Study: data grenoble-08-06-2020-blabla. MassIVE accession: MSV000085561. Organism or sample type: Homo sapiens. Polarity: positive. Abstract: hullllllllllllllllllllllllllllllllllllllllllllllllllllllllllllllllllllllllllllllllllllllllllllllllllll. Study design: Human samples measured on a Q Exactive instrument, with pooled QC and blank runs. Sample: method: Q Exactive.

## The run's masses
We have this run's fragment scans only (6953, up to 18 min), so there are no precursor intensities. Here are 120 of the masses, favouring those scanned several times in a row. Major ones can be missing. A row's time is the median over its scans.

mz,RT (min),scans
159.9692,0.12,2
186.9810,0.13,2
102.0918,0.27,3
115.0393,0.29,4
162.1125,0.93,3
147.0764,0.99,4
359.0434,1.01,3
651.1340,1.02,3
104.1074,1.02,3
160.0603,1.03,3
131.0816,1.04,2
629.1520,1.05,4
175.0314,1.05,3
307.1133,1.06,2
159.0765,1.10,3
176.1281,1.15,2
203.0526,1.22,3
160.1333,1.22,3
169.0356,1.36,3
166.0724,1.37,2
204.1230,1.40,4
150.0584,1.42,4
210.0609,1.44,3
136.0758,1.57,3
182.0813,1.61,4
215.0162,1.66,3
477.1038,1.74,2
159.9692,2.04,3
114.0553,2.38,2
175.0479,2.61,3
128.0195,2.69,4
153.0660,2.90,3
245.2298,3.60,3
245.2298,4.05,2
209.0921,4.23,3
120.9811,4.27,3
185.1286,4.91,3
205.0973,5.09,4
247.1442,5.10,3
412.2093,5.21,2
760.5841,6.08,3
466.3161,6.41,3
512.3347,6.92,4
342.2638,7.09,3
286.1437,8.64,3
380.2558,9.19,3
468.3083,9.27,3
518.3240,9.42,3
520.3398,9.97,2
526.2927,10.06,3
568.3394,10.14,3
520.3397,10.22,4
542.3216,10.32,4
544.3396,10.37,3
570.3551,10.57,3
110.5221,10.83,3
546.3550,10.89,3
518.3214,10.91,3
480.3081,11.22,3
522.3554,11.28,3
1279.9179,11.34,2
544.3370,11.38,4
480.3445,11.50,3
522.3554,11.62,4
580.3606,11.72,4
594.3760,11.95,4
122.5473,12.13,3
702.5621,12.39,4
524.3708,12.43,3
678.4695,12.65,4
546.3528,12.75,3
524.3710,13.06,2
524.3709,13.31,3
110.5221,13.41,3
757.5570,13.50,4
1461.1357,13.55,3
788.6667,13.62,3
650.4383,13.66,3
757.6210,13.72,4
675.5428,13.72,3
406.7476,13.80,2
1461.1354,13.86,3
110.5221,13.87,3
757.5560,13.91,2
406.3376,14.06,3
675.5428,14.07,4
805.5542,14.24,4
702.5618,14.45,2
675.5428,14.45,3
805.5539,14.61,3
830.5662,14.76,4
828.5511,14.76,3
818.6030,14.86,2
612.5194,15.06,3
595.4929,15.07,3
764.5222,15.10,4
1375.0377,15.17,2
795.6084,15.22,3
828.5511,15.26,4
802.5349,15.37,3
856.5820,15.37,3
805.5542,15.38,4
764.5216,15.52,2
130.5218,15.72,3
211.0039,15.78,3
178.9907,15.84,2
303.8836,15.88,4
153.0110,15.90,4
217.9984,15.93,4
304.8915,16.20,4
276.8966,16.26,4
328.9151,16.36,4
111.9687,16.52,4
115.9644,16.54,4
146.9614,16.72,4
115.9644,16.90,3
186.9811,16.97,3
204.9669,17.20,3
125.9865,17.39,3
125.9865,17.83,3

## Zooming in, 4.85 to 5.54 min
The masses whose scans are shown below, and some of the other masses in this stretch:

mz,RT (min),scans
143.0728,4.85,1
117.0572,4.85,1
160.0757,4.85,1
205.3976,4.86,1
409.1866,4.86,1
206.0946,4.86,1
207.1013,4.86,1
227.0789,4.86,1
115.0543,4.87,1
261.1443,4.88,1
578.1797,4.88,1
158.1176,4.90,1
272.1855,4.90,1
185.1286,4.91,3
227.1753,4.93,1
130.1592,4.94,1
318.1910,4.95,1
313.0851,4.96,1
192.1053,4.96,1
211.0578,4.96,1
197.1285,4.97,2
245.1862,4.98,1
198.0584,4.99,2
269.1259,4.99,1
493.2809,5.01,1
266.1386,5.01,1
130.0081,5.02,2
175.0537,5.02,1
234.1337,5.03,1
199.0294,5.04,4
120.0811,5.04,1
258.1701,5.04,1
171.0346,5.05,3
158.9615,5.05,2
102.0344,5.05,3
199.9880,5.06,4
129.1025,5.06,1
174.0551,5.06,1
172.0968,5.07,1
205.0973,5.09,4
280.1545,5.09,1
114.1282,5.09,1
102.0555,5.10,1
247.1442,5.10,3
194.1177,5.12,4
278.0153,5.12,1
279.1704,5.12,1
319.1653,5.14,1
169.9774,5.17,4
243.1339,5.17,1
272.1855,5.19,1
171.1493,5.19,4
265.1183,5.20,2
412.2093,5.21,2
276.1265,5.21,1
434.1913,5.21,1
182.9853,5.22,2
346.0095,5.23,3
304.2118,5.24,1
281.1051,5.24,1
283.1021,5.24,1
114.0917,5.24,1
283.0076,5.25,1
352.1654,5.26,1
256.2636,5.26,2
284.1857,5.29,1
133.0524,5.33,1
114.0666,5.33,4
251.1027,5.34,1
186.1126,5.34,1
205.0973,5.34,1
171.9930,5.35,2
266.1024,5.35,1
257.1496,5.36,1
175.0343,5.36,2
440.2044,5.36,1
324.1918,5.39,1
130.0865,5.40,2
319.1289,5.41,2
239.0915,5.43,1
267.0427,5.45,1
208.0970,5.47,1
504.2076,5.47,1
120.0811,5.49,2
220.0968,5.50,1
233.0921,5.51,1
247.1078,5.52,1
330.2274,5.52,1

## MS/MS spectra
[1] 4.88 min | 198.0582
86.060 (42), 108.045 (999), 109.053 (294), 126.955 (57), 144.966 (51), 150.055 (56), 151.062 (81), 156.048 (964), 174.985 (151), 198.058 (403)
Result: The ion is C9H12NO2S+.
Peak formulas, by exact mass: m/z 198.058 C9H12NO2S+ precursor; m/z 156.048 C7H10NOS+; m/z 150.055 C8H8NO2+; m/z 109.053 C6H7NO+•; m/z 108.045 C6H6NO+; m/z 86.060 C4H8NO+

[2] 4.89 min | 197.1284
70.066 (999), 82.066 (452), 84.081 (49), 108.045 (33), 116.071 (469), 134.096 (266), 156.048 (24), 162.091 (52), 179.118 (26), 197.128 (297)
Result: The ion is C10H17N2O2+. Class: Carboxylic acids and derivatives.
Peak formulas, by exact mass: m/z 197.128 C10H17N2O2+ precursor; m/z 162.091 C10H12NO+; m/z 134.096 C9H12N+; m/z 116.071 C5H10NO2+; m/z 84.081 C5H10N+; m/z 82.066 C5H8N+; m/z 70.066 C4H8N+

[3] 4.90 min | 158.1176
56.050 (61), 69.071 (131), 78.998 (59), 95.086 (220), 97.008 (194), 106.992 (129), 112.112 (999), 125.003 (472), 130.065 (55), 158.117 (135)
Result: The ion is C8H16NO2+. Class: Carboxylic acids and derivatives.
Ranked candidates for C8H15NO2 [M+H]+: 2-aminooct-5-enoic acid, CCC=CCCC(N)C(=O)O, p=28%; 5-propylpyrrolidine-2-carboxylic acid, CCCC1CCC(C(=O)O)N1, p=4%; other, p=68%
Peak formulas, by exact mass: m/z 158.117 C8H16NO2+ precursor; m/z 112.112 C7H14N+; m/z 95.086 C7H11+; m/z 69.071 C5H9+; m/z 56.050 C3H6N+

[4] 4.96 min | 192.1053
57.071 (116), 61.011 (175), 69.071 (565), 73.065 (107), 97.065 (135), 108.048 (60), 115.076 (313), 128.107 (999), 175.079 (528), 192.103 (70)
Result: The ion is C8H18NO2S+.
Ranked candidates for C8H17NO2S [M+H]+: 6-(2-aminoethylsulfanyl)hexanoic acid, NCCSCCCCCC(=O)O, p=16%; O=C(O)CCCCCNCCS (in silico), p=5%; other, p=79%
Peak formulas, by exact mass: m/z 175.079 C8H15O2S+; m/z 128.107 C7H14NO+; m/z 115.076 C6H11O2+; m/z 108.048 C3H10NOS+; m/z 97.065 C6H9O+; m/z 73.065 C4H9O+; m/z 69.071 C5H9+; m/z 61.011 C2H5S+; m/z 57.071 C4H9+

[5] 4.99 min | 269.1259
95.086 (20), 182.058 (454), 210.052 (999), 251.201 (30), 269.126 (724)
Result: [M+Na]+ of C14H18N2O2, probably Hypaphorine, C[N+](C)(C)C(Cc1c[nH]c2ccccc12)C(=O)O.
Ranked candidates: Hypaphorine, C[N+](C)(C)C(Cc1c[nH]c2ccccc12)C(=O)O as [M+Na]+, p=81%; 3-(1H-indol-3-yl)-2-(propylamino)propanoic acid, CCCNC(Cc1c[nH]c2ccccc12)C(=O)O as [M+Na]+, p=7%; other, p=12%
Peak formulas, by exact mass: m/z 269.126 C14H18N2NaO2+ precursor; m/z 210.052 C11H9NNaO2+; m/z 182.058 C10H9NNaO+

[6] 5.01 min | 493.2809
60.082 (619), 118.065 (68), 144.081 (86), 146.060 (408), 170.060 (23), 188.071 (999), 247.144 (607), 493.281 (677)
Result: Comes out with scan 5, and together they fit one molecule, C14H18N2O2, as [M+Na]+ there and [2M+H]+ here. That would make the ion C28H37N4O4+.
Peak formulas, by exact mass: m/z 493.281 C28H37N4O4+ precursor; m/z 188.071 C11H10NO2+; m/z 146.060 C9H8NO+; m/z 144.081 C10H10N+; m/z 118.065 C8H8N+; m/z 60.082 C3H10N+

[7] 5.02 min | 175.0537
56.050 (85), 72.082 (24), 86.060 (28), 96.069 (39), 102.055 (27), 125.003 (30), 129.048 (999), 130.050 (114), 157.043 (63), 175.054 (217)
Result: Tentative composition C6H11N2O2S+. Class: Carboxylic acids and derivatives.
Ranked candidates for C6H10N2O2S [M+H]+: 2-(3-methyl-2-sulfanylideneimidazolidin-1-yl)acetic acid, CN1CCN(CC(=O)O)C1=S, p=27%; other, p=73%
Peak formulas, by exact mass: m/z 175.054 C6H11N2O2S+ precursor; m/z 157.043 C6H9N2OS+; m/z 129.048 C5H9N2S+; m/z 56.050 C3H6N+

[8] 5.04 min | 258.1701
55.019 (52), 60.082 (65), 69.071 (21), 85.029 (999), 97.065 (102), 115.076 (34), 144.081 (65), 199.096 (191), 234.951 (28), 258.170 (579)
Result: acylcarnitine; CAR 6:1; C13H23NO4; [M+H]+.
Peak formulas, by exact mass: m/z 258.170 C13H24NO4+ precursor; m/z 199.096 C10H15O4+; m/z 144.081 C10H10N+; m/z 97.065 C6H9O+; m/z 85.029 C4H5O2+; m/z 60.082 C3H10N+; m/z 55.019 C3H3O+

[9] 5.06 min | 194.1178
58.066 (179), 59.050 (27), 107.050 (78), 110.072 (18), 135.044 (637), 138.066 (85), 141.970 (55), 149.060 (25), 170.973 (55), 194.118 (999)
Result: [M]+ of C11H16NO2; best candidate, uncertain: (4-carboxyphenyl)methyl-trimethylazanium, C[N+](C)(C)Cc1ccc(C(=O)O)cc1.
Ranked candidates for C11H16NO2 [M]+: (4-carboxyphenyl)methyl-trimethylazanium, C[N+](C)(C)Cc1ccc(C(=O)O)cc1, p=55%; (3-carboxyphenyl)methyl-trimethylazanium, C[N+](C)(C)Cc1cccc(C(=O)O)c1, p=6%; other, p=39%
Peak formulas, by exact mass: m/z 194.118 C11H16NO2+ precursor; m/z 135.044 C8H7O2+; m/z 107.050 C7H7O+; m/z 59.050 C3H7O+; m/z 58.066 C3H8N+

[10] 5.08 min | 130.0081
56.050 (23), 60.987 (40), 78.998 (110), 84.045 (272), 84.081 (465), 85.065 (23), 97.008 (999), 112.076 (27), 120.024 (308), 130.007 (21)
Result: Likely aluminium adduct ion: AlC3H5NO3+.

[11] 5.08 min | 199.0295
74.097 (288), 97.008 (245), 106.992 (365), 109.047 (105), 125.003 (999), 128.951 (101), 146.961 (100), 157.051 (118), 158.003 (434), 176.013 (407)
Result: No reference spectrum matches. No formula scored well.

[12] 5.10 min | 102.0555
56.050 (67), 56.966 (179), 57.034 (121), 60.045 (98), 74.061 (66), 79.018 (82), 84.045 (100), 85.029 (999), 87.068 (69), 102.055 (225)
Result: Ion C4H8NO2+, likely [M+H]+ of C4H7NO2; structure open.
Ranked candidates for C4H7NO2 [M+H]+: Acetoacetamide, CC(=O)CC(N)=O, p=27%; other, p=73%
Peak formulas, by exact mass: m/z 102.055 C4H8NO2+ precursor; m/z 85.029 C4H5O2+; m/z 84.045 C4H6NO+; m/z 74.061 C3H8NO+; m/z 60.045 C2H6NO+; m/z 57.034 C3H5O+; m/z 56.050 C3H6N+

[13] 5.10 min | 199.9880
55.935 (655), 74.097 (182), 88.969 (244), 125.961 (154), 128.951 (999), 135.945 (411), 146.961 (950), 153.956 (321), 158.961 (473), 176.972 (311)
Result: Likely inorganic or metal-containing ion.

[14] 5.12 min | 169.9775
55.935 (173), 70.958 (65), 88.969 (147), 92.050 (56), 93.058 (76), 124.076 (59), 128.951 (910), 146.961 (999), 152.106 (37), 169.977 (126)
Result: Likely inorganic or metal-containing ion.

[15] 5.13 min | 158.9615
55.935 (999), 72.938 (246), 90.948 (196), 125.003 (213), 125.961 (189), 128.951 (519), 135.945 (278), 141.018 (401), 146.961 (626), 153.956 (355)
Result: Likely salt cluster ion.

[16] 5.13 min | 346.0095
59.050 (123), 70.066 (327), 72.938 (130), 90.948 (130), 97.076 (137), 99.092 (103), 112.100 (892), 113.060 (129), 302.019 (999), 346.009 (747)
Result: Likely iron adduct ion: FeC10H14N2O8+.

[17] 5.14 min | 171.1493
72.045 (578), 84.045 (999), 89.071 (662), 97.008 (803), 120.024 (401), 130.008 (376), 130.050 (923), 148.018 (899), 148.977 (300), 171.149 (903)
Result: Tentative composition C9H19N2O+. A better scan would help confirm this. Some main peaks are unassigned, so the spectrum may be mixed.

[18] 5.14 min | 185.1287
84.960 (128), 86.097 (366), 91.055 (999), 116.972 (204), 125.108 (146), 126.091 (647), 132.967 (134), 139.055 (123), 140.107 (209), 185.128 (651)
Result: Tentative composition C9H17N2O2+.
Peak formulas, by exact mass: m/z 185.128 C9H17N2O2+ precursor; m/z 140.107 C8H14NO+; m/z 126.091 C7H12NO+; m/z 125.108 C7H13N2+; m/z 91.055 C7H7+; m/z 86.097 C5H12N+

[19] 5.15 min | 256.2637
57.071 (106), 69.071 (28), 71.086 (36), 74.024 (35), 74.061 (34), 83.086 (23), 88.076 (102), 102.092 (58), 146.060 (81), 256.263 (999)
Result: Tentatively Palmitamide, CCCCCCCCCCCCCCCC(N)=O or a related isomer (C16H33NO, [M+H]+). Class: Fatty Acyls.
Peak formulas, by exact mass: m/z 256.263 C16H34NO+ precursor; m/z 102.092 C5H12NO+; m/z 88.076 C4H10NO+; m/z 83.086 C6H11+; m/z 74.061 C3H8NO+; m/z 71.086 C5H11+; m/z 69.071 C5H9+; m/z 57.071 C4H9+

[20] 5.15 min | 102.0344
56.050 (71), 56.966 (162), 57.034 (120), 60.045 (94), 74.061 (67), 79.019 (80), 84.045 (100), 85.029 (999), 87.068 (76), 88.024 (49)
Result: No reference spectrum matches. No formula scored well.

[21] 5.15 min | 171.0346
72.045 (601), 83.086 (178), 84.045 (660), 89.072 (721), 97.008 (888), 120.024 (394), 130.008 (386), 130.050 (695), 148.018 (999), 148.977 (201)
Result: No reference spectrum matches. No formula scored well. Fragments with one fitting formula: 84.045 C4H6NO+.

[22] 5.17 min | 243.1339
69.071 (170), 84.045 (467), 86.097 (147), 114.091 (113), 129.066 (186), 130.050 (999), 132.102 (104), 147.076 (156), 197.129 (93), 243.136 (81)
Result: Ion C11H19N2O4+, likely [M+H]+ of C11H18N2O4; structure open. Class: Carboxylic acids and derivatives.
Peak formulas, by exact mass: m/z 243.136 C11H19N2O4+ precursor; m/z 197.129 C10H17N2O2+; m/z 147.076 C5H11N2O3+; m/z 132.102 C6H14NO2+; m/z 130.050 C5H8NO3+; m/z 129.066 C5H9N2O2+; m/z 114.091 C6H12NO+; m/z 86.097 C5H12N+; m/z 84.045 C4H6NO+; m/z 69.071 C5H9+

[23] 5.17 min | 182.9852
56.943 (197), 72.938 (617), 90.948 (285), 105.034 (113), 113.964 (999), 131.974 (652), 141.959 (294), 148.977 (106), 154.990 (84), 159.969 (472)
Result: Likely inorganic or metal-containing ion. A better scan would help confirm this.

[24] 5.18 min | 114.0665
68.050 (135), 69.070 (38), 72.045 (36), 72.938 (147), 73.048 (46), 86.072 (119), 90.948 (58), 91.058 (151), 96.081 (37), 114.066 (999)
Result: The ion is C4H8N3O+. A better scan would help confirm this.

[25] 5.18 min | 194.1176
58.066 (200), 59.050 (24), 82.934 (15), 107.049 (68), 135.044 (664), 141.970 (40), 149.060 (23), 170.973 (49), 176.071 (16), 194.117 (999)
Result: [M]+ of C11H16NO2; best candidate, uncertain: (4-carboxyphenyl)methyl-trimethylazanium, C[N+](C)(C)Cc1ccc(C(=O)O)cc1.
Ranked candidates for C11H16NO2 [M]+: (4-carboxyphenyl)methyl-trimethylazanium, C[N+](C)(C)Cc1ccc(C(=O)O)cc1, p=56%; (3-carboxyphenyl)methyl-trimethylazanium, C[N+](C)(C)Cc1cccc(C(=O)O)c1, p=6%; other, p=38%
Peak formulas, by exact mass: m/z 194.117 C11H16NO2+ precursor; m/z 135.044 C8H7O2+; m/z 107.049 C7H7O+; m/z 58.066 C3H8N+

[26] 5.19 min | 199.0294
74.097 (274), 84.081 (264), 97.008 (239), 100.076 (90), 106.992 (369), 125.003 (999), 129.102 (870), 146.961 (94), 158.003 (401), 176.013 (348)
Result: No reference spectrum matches. No formula scored well.

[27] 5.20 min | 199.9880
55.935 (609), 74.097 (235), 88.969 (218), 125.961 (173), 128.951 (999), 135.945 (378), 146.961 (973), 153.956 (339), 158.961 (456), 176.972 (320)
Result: Likely inorganic or metal-containing ion.

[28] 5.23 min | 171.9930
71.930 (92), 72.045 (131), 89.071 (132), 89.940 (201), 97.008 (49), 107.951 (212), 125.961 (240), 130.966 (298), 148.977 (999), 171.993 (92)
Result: Likely inorganic or metal-containing ion.

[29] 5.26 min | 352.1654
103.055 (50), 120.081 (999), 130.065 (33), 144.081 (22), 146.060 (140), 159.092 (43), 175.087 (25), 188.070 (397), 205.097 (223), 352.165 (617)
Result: Neutral formula C20H21N3O3 ([M+H]+); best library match H-phe-trp-oh, SMILES NC(Cc1ccccc1)C(=O)NC(Cc1c[nH]c2ccccc12)C(=O)O. (Organic acids and derivatives > Carboxylic acids and derivatives).
Peak formulas, by exact mass: m/z 352.165 C20H22N3O3+ precursor; m/z 205.097 C11H13N2O2+; m/z 188.070 C11H10NO2+; m/z 175.087 C10H11N2O+; m/z 159.092 C10H11N2+ tryptophan immonium; m/z 146.060 C9H8NO+; m/z 130.065 C9H8N+ indolylmethyl (quinolinium); m/z 120.081 C8H10N+ phenylalanine immonium; m/z 103.055 C8H7+

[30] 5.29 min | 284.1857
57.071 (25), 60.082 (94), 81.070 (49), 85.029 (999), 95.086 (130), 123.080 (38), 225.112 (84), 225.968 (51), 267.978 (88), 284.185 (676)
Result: Fragments are those of a acylcarnitine. Mass fits CAR 8:2, C15H25NO4, as [M+H]+.
Peak formulas, by exact mass: m/z 284.185 C15H26NO4+ precursor; m/z 225.112 C12H17O4+; m/z 95.086 C7H11+; m/z 85.029 C4H5O2+; m/z 81.070 C6H9+; m/z 60.082 C3H10N+

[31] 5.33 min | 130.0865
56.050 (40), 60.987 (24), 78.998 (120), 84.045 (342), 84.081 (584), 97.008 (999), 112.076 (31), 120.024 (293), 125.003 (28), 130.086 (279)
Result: The ion is C6H12NO2+. Some main peaks are unassigned, so the spectrum may be mixed.

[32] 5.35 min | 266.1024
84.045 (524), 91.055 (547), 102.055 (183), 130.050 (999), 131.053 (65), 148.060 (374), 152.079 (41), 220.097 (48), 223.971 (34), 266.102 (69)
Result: Putatively N-Phenylacetylglutamic acid (C13H15NO5, [M+H]+): O=C(O)CCC(NC(=O)Cc1ccccc1)C(=O)O. Compound class: Organic acids and derivatives / Carboxylic acids and derivatives.
Peak formulas, by exact mass: m/z 266.102 C13H16NO5+ precursor; m/z 220.097 C12H14NO3+; m/z 148.060 C5H10NO4+; m/z 130.050 C5H8NO3+; m/z 102.055 C4H8NO2+; m/z 91.055 C7H7+ benzyl/tropylium; m/z 84.045 C4H6NO+

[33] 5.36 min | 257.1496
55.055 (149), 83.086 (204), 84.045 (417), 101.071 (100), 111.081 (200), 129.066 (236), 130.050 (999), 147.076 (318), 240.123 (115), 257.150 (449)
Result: Ion C12H21N2O4+, likely [M+H]+ of C12H20N2O4; structure open. Class: Carboxylic acids and derivatives.
Ranked candidates for C12H20N2O4 [M+H]+: N(2)-[(2E)-3-methylhex-2-enoyl]-glutamine, CCCC(C)=CC(=O)NC(CCC(N)=O)C(=O)O, p=17%; 5-amino-2-(hept-2-enoylamino)-5-oxopentanoic acid, CCCCC=CC(=O)NC(CCC(N)=O)C(=O)O (in silico), p=6%; other, p=77%
Peak formulas, by exact mass: m/z 257.150 C12H21N2O4+ precursor; m/z 240.123 C12H18NO4+; m/z 147.076 C5H11N2O3+; m/z 130.050 C5H8NO3+; m/z 129.066 C5H9N2O2+; m/z 111.081 C7H11O+; m/z 101.071 C4H9N2O+; m/z 84.045 C4H6NO+; m/z 83.086 C6H11+; m/z 55.055 C4H7+

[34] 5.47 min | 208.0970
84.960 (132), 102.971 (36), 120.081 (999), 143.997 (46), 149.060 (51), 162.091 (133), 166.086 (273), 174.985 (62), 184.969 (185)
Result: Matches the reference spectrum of N-acetylphenylalanine. Formula C11H13NO3, ion [M+H]+, structure CC(=O)NC(Cc1ccccc1)C(=O)O. (Organic acids and derivatives / Carboxylic acids and derivatives).
Peak formulas, by exact mass: m/z 166.086 C9H12NO2+; m/z 162.091 C10H12NO+; m/z 149.060 C9H9O2+; m/z 120.081 C8H10N+ phenylalanine immonium

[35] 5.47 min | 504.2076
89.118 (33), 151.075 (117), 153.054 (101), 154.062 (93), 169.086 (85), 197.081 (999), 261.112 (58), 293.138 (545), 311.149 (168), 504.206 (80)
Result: Ion C22H34NO12+, likely [M+NH4]+ of C22H30O12; structure open.
Peak formulas, by exact mass: m/z 504.206 C22H34NO12+ precursor; m/z 261.112 C15H17O4+; m/z 197.081 C10H13O4+; m/z 169.086 C9H13O3+; m/z 153.054 C8H9O3+; m/z 151.075 C9H11O2+

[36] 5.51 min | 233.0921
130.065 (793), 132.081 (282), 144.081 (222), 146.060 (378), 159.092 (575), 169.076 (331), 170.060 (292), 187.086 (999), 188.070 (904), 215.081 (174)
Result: [M+H]+ of C12H12N2O3; best candidate, uncertain: O=CNC(Cc1c[nH]c2ccccc12)C(=O)O. Class: Carboxylic acids and derivatives.
Ranked candidates for C12H12N2O3 [M+H]+: O=CNC(Cc1c[nH]c2ccccc12)C(=O)O, p=54%; other, p=46%
Peak formulas, by exact mass: m/z 188.070 C11H10NO2+; m/z 187.086 C11H11N2O+; m/z 170.060 C11H8NO+; m/z 169.076 C11H9N2+; m/z 159.092 C10H11N2+; m/z 146.060 C9H8NO+; m/z 144.081 C10H10N+; m/z 132.081 C9H10N+; m/z 130.065 C9H8N+

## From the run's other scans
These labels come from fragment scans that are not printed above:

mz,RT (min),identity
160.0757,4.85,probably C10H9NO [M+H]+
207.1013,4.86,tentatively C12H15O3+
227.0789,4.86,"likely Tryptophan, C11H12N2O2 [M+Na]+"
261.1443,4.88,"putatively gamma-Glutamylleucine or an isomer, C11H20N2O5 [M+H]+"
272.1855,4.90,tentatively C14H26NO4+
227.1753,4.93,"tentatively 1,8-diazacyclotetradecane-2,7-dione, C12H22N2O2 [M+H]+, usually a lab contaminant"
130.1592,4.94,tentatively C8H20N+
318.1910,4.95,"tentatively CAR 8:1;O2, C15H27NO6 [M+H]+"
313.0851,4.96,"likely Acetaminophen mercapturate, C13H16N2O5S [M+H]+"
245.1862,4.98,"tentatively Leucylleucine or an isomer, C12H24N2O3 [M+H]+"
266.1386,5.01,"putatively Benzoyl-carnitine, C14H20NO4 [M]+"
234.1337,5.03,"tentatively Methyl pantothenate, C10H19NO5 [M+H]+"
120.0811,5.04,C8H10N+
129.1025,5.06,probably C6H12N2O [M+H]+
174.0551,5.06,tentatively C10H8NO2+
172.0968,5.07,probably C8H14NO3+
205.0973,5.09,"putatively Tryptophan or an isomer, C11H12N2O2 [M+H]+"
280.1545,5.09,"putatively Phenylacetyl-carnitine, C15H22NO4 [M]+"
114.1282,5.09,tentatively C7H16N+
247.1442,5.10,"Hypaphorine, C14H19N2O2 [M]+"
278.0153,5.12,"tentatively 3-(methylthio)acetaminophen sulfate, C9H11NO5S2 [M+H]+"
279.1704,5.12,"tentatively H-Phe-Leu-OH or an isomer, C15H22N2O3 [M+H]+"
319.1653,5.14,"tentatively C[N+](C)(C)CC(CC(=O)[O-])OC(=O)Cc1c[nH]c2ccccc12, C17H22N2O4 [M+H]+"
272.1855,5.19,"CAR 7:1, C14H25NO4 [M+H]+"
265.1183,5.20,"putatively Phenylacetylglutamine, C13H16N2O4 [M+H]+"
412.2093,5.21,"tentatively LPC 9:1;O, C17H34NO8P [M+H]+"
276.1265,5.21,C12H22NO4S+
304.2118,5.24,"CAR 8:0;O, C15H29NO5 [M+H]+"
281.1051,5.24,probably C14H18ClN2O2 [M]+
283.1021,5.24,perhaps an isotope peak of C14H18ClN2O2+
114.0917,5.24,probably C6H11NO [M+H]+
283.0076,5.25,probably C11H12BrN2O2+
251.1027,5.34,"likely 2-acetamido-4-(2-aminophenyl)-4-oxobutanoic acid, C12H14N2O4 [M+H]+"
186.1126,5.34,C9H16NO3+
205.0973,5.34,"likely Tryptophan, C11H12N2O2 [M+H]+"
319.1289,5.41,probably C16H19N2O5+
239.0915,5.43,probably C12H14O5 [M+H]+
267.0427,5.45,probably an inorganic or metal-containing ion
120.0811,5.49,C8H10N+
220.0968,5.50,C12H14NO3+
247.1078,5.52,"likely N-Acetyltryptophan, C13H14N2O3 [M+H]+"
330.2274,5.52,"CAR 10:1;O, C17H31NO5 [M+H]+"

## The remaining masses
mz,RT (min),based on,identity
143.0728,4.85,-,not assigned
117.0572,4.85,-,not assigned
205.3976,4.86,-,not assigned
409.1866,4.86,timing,probably [2M+H]+ of the molecule that gives 227.0789 (likely Tryptophan)
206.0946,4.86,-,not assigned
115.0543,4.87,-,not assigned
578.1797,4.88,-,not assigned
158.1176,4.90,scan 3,C8H16NO2+
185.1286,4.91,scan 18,tentatively C9H17N2O2+
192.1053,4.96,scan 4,C8H18NO2S+
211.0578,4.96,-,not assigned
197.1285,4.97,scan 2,C10H17N2O2+
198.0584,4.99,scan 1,C9H12NO2S+
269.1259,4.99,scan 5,"likely Hypaphorine, C14H18N2O2 [M+Na]+"
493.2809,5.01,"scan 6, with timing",probably [2M+H]+ of the molecule that gives 269.1259 (likely Hypaphorine)
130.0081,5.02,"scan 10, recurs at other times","probably an aluminium adduct ion (perhaps background, or a peak's tail)"
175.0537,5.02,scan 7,tentatively C6H11N2O2S+
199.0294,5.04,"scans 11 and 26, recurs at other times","not assigned (perhaps background, or a peak's tail)"
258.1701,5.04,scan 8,"CAR 6:1, C13H23NO4 [M+H]+"
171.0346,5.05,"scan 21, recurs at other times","not assigned (perhaps background, or a peak's tail)"
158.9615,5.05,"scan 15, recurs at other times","probably a salt cluster ion (perhaps background, or a peak's tail)"
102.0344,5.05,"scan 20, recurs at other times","not assigned (perhaps background, or a peak's tail)"
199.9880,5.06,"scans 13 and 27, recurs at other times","probably an inorganic or metal-containing ion (perhaps background, or a peak's tail)"
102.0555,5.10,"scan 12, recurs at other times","probably C4H7NO2 [M+H]+ (perhaps background, or a peak's tail)"
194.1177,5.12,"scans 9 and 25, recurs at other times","tentatively (4-carboxyphenyl)methyl-trimethylazanium, C11H16NO2 [M]+, usually a lab contaminant (perhaps background, or a peak's tail)"
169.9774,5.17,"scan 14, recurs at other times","probably an inorganic or metal-containing ion (perhaps background, or a peak's tail)"
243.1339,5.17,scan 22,probably C11H18N2O4 [M+H]+
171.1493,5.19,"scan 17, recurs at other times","tentatively C9H19N2O+ (the spectrum may be mixed) (perhaps background, or a peak's tail)"
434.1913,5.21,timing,probably [M+Na]+ of the molecule that gives 412.2093 (tentatively LPC 9:1;O)
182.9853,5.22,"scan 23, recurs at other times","probably an inorganic or metal-containing ion (perhaps background, or a peak's tail)"
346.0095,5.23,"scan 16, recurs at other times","probably an iron adduct ion (perhaps background, or a peak's tail)"
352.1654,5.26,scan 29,"putatively H-phe-trp-oh, C20H21N3O3 [M+H]+"
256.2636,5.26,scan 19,"tentatively Palmitamide or an isomer, C16H33NO [M+H]+, usually a lab contaminant"
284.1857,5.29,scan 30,"CAR 8:2, C15H25NO4 [M+H]+"
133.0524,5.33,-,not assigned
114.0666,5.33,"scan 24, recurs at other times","probably C4H8N3O+ (perhaps background, or a peak's tail)"
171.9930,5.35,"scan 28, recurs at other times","probably an inorganic or metal-containing ion (perhaps background, or a peak's tail)"
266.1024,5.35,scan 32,"putatively N-Phenylacetylglutamic acid, C13H15NO5 [M+H]+"
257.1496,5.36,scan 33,probably C12H20N2O4 [M+H]+
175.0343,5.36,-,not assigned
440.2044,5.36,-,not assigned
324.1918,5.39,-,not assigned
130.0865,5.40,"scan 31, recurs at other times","probably C6H12NO2+ (the spectrum may be mixed) (perhaps background, or a peak's tail)"
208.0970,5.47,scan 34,"putatively N-acetylphenylalanine, C11H13NO3 [M+H]+"
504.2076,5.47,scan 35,probably C22H30O12 [M+NH4]+
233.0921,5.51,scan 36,"tentatively O=CNC(Cc1c[nH]c2ccccc12)C(=O)O, C12H12N2O3 [M+H]+"

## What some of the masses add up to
- At 4.86 min, 2 masses probably come from one molecule, likely Tryptophan (C11H12N2O2): 227.0789 [M+Na]+ and 409.1866 [2M+H]+.
- At 4.99 min, 2 masses probably come from one molecule, likely Hypaphorine (C14H18N2O2): 269.1259 [M+Na]+ and 493.2809 [2M+H]+.
- At 5.21 min, 2 masses probably come from one molecule, tentatively LPC 9:1;O (C17H34NO8P): 412.2093 [M+H]+ and 434.1913 [M+Na]+.